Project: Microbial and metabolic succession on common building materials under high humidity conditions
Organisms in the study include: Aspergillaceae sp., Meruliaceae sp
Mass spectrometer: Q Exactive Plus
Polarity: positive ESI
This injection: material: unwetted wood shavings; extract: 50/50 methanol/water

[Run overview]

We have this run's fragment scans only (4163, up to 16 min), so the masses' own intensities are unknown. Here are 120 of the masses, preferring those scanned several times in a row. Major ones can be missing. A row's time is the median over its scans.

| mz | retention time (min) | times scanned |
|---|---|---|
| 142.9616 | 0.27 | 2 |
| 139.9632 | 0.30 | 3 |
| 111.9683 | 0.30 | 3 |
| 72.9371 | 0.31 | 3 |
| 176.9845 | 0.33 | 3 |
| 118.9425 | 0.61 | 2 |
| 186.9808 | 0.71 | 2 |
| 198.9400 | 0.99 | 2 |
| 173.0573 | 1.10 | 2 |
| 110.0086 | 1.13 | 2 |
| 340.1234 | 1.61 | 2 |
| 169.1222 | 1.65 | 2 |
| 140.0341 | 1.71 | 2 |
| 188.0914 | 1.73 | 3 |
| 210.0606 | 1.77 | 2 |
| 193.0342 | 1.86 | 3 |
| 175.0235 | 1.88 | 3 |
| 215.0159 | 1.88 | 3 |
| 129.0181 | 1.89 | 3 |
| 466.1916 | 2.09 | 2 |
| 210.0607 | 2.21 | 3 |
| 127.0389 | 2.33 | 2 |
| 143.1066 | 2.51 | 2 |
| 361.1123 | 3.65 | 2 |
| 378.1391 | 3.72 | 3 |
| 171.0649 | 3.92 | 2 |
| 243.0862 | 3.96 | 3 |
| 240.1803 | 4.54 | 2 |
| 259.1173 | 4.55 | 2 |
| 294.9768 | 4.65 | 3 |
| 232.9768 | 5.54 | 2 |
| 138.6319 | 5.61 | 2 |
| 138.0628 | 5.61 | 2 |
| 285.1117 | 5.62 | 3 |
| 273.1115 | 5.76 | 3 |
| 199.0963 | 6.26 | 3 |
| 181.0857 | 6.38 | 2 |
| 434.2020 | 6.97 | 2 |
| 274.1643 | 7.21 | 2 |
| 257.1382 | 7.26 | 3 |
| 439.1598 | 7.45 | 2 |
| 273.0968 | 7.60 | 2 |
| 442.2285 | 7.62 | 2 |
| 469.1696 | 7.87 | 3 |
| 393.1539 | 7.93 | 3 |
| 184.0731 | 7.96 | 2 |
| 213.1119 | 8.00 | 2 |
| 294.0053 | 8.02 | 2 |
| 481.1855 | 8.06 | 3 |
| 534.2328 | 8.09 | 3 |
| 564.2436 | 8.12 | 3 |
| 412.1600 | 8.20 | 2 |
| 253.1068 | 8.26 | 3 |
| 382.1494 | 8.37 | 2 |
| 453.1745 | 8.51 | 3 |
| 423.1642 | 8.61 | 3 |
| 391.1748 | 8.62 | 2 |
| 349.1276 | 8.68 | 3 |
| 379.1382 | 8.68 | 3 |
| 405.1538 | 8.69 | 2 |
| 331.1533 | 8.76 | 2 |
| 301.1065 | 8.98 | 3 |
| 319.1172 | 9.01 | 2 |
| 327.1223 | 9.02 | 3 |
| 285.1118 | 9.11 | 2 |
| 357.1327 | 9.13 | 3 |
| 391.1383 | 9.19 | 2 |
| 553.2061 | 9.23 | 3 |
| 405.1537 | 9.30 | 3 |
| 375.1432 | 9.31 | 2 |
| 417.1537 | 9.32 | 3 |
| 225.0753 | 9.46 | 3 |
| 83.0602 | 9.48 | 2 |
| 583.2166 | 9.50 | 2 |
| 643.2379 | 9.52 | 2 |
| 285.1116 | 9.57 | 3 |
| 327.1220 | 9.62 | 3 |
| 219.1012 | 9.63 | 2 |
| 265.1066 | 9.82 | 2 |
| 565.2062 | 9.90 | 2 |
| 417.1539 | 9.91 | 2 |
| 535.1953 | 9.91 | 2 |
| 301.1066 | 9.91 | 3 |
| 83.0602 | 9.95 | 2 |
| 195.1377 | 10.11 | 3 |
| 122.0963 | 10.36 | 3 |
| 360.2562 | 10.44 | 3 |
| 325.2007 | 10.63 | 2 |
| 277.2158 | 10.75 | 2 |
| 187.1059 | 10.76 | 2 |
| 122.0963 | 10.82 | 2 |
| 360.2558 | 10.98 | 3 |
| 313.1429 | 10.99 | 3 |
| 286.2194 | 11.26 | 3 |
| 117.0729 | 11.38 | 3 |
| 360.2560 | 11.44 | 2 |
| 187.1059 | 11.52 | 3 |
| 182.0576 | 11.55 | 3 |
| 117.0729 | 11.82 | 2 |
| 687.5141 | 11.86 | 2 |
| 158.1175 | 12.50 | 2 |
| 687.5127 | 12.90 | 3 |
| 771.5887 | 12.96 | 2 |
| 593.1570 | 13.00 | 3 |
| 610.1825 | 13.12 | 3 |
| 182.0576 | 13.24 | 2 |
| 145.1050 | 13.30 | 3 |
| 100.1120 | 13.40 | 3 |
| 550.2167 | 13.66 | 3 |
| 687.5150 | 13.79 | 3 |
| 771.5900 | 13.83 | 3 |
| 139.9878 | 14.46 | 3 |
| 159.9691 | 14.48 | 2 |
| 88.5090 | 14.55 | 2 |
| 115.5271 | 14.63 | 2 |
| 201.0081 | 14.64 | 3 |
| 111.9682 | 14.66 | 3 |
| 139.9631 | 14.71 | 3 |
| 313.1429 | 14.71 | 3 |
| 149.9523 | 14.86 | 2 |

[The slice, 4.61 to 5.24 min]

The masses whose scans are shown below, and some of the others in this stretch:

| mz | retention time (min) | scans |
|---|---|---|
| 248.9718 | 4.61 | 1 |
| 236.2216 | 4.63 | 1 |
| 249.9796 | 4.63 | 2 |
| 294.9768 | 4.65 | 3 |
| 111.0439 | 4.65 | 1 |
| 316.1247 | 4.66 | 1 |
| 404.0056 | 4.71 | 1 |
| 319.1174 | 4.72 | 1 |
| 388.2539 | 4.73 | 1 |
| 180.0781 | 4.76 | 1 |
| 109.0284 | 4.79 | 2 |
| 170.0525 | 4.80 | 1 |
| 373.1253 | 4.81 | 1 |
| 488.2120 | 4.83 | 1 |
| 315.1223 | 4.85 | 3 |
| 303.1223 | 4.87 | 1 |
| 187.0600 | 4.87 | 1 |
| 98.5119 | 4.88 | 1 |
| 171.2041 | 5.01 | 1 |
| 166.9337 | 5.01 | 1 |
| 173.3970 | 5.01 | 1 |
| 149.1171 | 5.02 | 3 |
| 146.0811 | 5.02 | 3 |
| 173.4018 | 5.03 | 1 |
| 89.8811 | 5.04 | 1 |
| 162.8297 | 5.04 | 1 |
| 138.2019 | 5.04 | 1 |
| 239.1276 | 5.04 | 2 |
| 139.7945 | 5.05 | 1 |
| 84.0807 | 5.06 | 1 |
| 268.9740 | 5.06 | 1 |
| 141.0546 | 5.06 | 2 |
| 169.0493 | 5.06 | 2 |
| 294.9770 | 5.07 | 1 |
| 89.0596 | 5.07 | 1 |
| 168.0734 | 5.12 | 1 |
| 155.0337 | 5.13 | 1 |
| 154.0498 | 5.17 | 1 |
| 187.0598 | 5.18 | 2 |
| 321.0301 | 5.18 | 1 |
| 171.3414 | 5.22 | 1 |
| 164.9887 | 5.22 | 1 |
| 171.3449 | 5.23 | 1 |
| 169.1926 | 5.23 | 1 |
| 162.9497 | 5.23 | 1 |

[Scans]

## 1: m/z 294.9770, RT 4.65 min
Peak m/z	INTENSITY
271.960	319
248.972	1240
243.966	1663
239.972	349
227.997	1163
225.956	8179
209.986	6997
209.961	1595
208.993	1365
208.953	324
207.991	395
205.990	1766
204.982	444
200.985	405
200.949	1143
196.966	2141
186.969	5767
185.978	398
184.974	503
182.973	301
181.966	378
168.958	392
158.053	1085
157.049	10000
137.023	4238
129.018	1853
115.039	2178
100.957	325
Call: Mass differences fit CH2O2 to 248.972.

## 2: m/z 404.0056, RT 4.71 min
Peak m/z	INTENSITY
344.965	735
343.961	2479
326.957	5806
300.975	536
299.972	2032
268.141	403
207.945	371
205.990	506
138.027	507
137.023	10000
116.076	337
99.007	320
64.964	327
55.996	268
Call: Reads as inorganic or metal-containing ion.

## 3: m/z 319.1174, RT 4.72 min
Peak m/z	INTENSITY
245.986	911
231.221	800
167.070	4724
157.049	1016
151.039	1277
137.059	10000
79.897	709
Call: C17H19O6+; most likely C17H18O6 as [M+H]+. No structure assigned.
Peak assignments: m/z 137.059 C8H9O2+; m/z 151.039 C8H7O3+; m/z 157.049 C7H9O4+; m/z 167.070 C9H11O3+

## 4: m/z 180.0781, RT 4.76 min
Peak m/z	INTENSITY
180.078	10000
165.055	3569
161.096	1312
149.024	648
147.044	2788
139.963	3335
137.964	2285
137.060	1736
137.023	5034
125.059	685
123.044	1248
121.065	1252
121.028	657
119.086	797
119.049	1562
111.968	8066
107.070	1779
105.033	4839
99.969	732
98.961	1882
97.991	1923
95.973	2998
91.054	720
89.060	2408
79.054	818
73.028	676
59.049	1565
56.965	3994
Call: Fragments with one fitting formula: 137.060 C8H9O2+, 123.044 C7H7O2+, 121.065 C8H9O+, 119.086 C9H11+, 91.054 C7H7+, 89.060 C4H9O2+, 79.054 C6H7+, 73.028 C3H5O2+, 59.049 C3H7O+. Commonly read as 89.060 (polyethylene glycol unit), though other structures fit.

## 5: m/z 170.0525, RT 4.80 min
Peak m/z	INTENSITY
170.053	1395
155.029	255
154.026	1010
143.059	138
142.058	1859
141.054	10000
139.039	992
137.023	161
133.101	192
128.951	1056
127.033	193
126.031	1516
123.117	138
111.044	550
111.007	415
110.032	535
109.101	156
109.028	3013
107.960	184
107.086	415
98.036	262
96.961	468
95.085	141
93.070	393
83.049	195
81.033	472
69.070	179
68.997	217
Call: C8H9O4+; most likely C8H8O4 as [M+H]+. No structure assigned. The selected precursor is its M+1 isotope peak.

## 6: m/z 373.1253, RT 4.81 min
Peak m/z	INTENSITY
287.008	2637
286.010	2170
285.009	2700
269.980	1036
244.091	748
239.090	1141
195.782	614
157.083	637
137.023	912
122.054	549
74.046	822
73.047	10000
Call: Reads as siloxane background ion.

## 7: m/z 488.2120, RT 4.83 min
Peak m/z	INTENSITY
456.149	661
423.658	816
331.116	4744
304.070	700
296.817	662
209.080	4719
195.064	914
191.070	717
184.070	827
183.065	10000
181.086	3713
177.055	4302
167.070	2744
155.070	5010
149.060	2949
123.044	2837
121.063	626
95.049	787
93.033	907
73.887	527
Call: C22H34NO11+; most likely C22H30O11 as [M+NH4]+. No structure assigned.
Peak assignments: m/z 93.033 C6H5O+; m/z 95.049 C6H7O+; m/z 123.044 C7H7O2+; m/z 149.060 C9H9O2+; m/z 155.070 C8H11O3+; m/z 167.070 C9H11O3+; m/z 177.055 C10H9O3+; m/z 181.086 C10H13O3+; m/z 183.065 C9H11O4+; m/z 191.070 C11H11O3+; m/z 195.064 C10H11O4+; m/z 209.080 C11H13O4+
Ranked candidates for C22H30O11 [M+NH4]+: COc1cc(C(O)C(CO)Oc2c(OC)cc(C(O)C(O)CO)cc2OC)cc(OC)c1O (in silico), p=0.16; none of these, p=0.84

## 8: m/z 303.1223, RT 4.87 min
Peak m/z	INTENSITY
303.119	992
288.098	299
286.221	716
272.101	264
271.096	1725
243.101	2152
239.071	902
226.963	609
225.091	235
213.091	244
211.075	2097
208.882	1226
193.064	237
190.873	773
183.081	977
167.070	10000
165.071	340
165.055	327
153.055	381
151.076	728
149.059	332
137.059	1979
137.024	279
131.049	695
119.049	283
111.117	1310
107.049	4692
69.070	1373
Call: C17H19O5+; most likely C17H18O5 as [M+H]+. No structure assigned.
Peak assignments: m/z 69.070 C5H9+; m/z 107.049 C7H7O+; m/z 131.049 C9H7O+; m/z 137.059 C8H9O2+; m/z 151.076 C9H11O2+; m/z 167.070 C9H11O3+; m/z 183.081 C13H11O+; m/z 211.075 C14H11O2+ (C3H8O3 lost); m/z 239.071 C15H11O3+; m/z 243.101 C15H15O3+ (C2H4O2 lost); m/z 271.096 C16H15O4+ (CH4O lost); m/z 303.119 C17H19O5+ (precursor)

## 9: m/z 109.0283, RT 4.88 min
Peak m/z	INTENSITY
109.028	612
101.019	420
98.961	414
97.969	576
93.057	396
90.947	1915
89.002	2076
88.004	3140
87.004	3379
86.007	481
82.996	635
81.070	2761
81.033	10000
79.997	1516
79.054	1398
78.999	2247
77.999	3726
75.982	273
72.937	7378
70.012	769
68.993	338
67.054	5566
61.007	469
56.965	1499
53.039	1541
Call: Ion formula C6H5O2+; adduct and structure open. Much of the strong signal is not assigned to this ion.

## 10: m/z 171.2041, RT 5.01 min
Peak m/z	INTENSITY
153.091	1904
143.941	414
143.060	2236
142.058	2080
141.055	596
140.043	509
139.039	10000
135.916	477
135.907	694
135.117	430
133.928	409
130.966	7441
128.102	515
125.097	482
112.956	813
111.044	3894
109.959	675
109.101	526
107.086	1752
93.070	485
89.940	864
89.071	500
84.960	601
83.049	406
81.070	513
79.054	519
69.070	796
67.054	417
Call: No confident match or formula.

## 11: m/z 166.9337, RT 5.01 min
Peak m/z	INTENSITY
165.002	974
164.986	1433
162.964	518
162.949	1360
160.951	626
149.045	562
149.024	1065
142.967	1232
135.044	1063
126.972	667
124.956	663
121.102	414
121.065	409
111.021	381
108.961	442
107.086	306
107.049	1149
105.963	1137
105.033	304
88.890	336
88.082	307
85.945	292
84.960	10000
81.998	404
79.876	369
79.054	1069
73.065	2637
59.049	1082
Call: Unknown.

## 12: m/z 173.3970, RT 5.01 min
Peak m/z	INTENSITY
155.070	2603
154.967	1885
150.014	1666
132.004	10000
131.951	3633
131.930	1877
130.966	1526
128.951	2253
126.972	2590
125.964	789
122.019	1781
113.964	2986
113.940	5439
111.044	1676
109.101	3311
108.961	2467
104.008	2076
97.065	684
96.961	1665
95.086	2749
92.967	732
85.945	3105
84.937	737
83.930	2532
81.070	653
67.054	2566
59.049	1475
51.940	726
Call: No confident match or formula.

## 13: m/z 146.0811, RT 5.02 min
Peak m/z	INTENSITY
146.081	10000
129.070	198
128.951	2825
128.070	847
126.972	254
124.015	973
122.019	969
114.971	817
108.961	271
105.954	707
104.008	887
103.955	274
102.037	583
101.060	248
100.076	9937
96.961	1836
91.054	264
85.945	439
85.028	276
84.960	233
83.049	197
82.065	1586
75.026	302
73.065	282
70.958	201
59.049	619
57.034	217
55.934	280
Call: C6H12NO3+; most likely C6H11NO3 as [M+H]+. No structure assigned. Likely class: Carboxylic acids and derivatives.
Peak assignments: m/z 59.049 C3H7O+ (C3H5NO2 lost); m/z 82.065 C5H8N+ (CH2O2 + H2O lost); m/z 100.076 C5H10NO+ (CH2O2 lost); m/z 128.070 C6H10NO2+ (H2O lost); m/z 146.081 C6H12NO3+ (precursor)

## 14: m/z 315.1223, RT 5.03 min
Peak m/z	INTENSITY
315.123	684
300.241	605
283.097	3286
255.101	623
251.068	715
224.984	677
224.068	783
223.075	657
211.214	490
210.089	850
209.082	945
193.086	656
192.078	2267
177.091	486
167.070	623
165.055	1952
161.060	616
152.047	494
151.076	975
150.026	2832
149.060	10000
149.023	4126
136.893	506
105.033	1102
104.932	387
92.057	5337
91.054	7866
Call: C18H19O5+; most likely C18H18O5 as [M+H]+. No structure assigned.
Peak assignments: m/z 91.054 C7H7+; m/z 105.033 C7H5O+; m/z 149.023 C8H5O3+; m/z 149.060 C9H9O2+; m/z 151.076 C9H11O2+; m/z 161.060 C10H9O2+; m/z 165.055 C9H9O3+; m/z 167.070 C9H11O3+; m/z 177.091 C11H13O2+; m/z 192.078 C11H12O3+•; m/z 193.086 C11H13O3+; m/z 223.075 C15H11O2+ (C3H8O3 lost); m/z 255.101 C16H15O3+ (C2H4O2 lost); m/z 283.097 C17H15O4+ (CH4O lost); m/z 315.123 C18H19O5+ (precursor)

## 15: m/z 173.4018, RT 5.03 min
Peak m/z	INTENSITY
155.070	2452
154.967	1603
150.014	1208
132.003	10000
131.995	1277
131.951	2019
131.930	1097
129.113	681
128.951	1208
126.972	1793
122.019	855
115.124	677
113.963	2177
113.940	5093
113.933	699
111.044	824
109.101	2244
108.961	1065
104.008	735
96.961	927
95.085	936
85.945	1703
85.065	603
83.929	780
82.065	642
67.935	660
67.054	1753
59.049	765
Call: No confident match or formula.

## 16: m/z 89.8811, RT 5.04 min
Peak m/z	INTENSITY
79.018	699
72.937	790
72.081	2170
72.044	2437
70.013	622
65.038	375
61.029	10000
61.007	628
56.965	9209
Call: Unknown.

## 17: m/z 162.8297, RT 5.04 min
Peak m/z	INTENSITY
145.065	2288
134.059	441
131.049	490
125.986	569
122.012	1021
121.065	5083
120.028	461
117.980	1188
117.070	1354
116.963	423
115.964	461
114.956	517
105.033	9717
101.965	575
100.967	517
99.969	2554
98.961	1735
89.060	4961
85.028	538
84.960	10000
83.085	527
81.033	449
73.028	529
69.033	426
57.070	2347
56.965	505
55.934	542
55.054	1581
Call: No confident match or formula.

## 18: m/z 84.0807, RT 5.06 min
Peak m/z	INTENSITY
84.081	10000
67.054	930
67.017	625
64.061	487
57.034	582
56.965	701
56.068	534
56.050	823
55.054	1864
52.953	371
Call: Ion formula C5H10N+; adduct and structure open.
Peak assignments: m/z 55.054 C4H7+ (CH3N lost); m/z 56.050 C3H6N+ (C2H4 lost); m/z 67.054 C5H7+ (NH3 lost); m/z 84.081 C5H10N+ (precursor)

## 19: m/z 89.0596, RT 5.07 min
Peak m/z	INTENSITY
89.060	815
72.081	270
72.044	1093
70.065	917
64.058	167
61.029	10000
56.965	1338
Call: Ion formula C4H9O2+; adduct and structure open. Possibly formed in the source.
Peak assignments: m/z 61.029 C2H5O2+ (C2H4 lost); m/z 89.060 C4H9O2+ (precursor)

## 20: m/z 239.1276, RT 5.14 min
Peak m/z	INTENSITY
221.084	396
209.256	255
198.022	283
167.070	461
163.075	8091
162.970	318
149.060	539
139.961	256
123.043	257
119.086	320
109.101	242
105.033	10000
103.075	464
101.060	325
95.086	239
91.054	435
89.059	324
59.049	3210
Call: C13H19O4+; most likely C13H18O4 as [M+H]+. No structure assigned.
Peak assignments: m/z 59.049 C3H7O+; m/z 91.054 C7H7+; m/z 103.075 C5H11O2+; m/z 105.033 C7H5O+; m/z 149.060 C9H9O2+ (C4H10O2 lost); m/z 163.075 C10H11O2+ (C3H8O2 lost); m/z 167.070 C9H11O3+ (C4H8O lost)
Ranked candidates for C13H18O4 [M+H]+: 2-[2-(2-methoxyethoxy)ethoxy]-1-phenylethanone, COCCOCCOCC(=O)c1ccccc1, p=0.14; 1-(2-hydroxypropoxy)propan-2-yl benzoate, CC(O)COCC(C)OC(=O)c1ccccc1, p=0.09; none of these, p=0.77

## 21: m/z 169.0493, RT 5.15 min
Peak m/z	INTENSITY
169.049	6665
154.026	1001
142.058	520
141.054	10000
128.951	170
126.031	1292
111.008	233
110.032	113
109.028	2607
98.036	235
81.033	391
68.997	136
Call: C8H9O4+; most likely C8H8O4 as [M+H]+. No structure assigned.
Peak assignments: m/z 109.028 C6H5O2+ (C2H4O2 lost); m/z 126.031 C6H6O3+•; m/z 141.054 C7H9O3+ (CO lost); m/z 154.026 C7H6O4+•; m/z 169.049 C8H9O4+ (precursor)

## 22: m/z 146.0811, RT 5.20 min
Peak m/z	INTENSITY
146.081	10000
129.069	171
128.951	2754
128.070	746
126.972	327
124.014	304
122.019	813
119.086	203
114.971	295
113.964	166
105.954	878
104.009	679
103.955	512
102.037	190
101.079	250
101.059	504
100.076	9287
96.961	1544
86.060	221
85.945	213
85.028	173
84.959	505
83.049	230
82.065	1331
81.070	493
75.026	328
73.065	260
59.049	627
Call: C6H12NO3+; most likely C6H11NO3 as [M+H]+. No structure assigned.
Peak assignments: m/z 59.049 C3H7O+ (C3H5NO2 lost); m/z 82.065 C5H8N+ (CH2O2 + H2O lost); m/z 100.076 C5H10NO+ (CH2O2 lost); m/z 101.059 C5H9O2+ (CH3NO lost); m/z 128.070 C6H10NO2+ (H2O lost); m/z 146.081 C6H12NO3+ (precursor)

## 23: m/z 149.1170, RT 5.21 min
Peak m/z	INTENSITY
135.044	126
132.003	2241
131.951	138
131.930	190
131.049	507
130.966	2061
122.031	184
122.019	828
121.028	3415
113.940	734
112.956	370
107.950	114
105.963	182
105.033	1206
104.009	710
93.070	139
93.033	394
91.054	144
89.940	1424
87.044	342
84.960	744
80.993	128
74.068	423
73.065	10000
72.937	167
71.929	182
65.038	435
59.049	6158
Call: C7H17O3+; most likely C7H16O3 as [M+H]+. No structure assigned. Likely class: Organooxygen compounds.
Peak assignments: m/z 59.049 C3H7O+ (C4H10O2 lost); m/z 65.038 C5H5+; m/z 73.065 C4H9O+ (C3H8O2 lost)

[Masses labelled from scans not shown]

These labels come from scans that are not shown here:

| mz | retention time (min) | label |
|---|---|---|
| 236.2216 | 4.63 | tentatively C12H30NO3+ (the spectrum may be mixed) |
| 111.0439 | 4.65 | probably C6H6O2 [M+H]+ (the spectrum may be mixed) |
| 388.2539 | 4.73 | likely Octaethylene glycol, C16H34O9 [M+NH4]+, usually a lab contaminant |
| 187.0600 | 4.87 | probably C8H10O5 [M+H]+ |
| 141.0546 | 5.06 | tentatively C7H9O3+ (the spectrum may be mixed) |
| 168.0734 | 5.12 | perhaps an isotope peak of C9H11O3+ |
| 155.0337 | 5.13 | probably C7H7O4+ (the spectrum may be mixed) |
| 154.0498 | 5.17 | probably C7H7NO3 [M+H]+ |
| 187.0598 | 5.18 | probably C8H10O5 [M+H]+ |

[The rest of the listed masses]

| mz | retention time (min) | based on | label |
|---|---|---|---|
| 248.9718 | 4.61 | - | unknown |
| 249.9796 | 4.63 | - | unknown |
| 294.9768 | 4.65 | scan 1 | unknown |
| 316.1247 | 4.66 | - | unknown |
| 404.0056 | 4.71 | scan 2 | probably an inorganic or metal-containing ion |
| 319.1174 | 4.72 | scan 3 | probably C17H18O6 [M+H]+ |
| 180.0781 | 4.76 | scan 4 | unknown |
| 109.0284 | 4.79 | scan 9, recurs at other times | probably C6H5O2+ (the spectrum may be mixed) (perhaps background, or a peak's tail) |
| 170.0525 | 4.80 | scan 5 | perhaps an isotope peak of C8H9O4+ |
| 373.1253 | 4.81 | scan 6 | probably a siloxane background ion |
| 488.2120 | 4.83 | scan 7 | probably C22H30O11 [M+NH4]+ |
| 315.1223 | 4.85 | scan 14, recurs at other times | probably C18H18O5 [M+H]+ (perhaps background, or a peak's tail) |
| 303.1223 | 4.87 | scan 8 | probably C17H18O5 [M+H]+ |
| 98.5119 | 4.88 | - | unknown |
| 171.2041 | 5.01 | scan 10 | unknown |
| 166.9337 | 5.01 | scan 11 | unknown |
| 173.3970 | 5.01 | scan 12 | unknown |
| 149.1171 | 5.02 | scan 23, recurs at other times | probably C7H16O3 [M+H]+ (perhaps background, or a peak's tail) |
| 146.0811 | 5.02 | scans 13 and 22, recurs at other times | probably C6H11NO3 [M+H]+ (perhaps background, or a peak's tail) |
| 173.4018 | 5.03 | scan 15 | unknown |
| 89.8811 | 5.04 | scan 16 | unknown |
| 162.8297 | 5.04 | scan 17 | unknown |
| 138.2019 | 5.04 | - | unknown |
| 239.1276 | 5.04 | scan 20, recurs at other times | probably C13H18O4 [M+H]+ (perhaps background, or a peak's tail) |
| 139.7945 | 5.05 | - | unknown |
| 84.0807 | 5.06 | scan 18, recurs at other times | C5H10N+ (perhaps background, or a peak's tail) |
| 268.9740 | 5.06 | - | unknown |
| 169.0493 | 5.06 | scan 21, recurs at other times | probably C8H8O4 [M+H]+ (perhaps background, or a peak's tail) |
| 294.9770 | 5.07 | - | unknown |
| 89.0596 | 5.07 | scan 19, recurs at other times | C4H9O2+ (perhaps background, or a peak's tail) |
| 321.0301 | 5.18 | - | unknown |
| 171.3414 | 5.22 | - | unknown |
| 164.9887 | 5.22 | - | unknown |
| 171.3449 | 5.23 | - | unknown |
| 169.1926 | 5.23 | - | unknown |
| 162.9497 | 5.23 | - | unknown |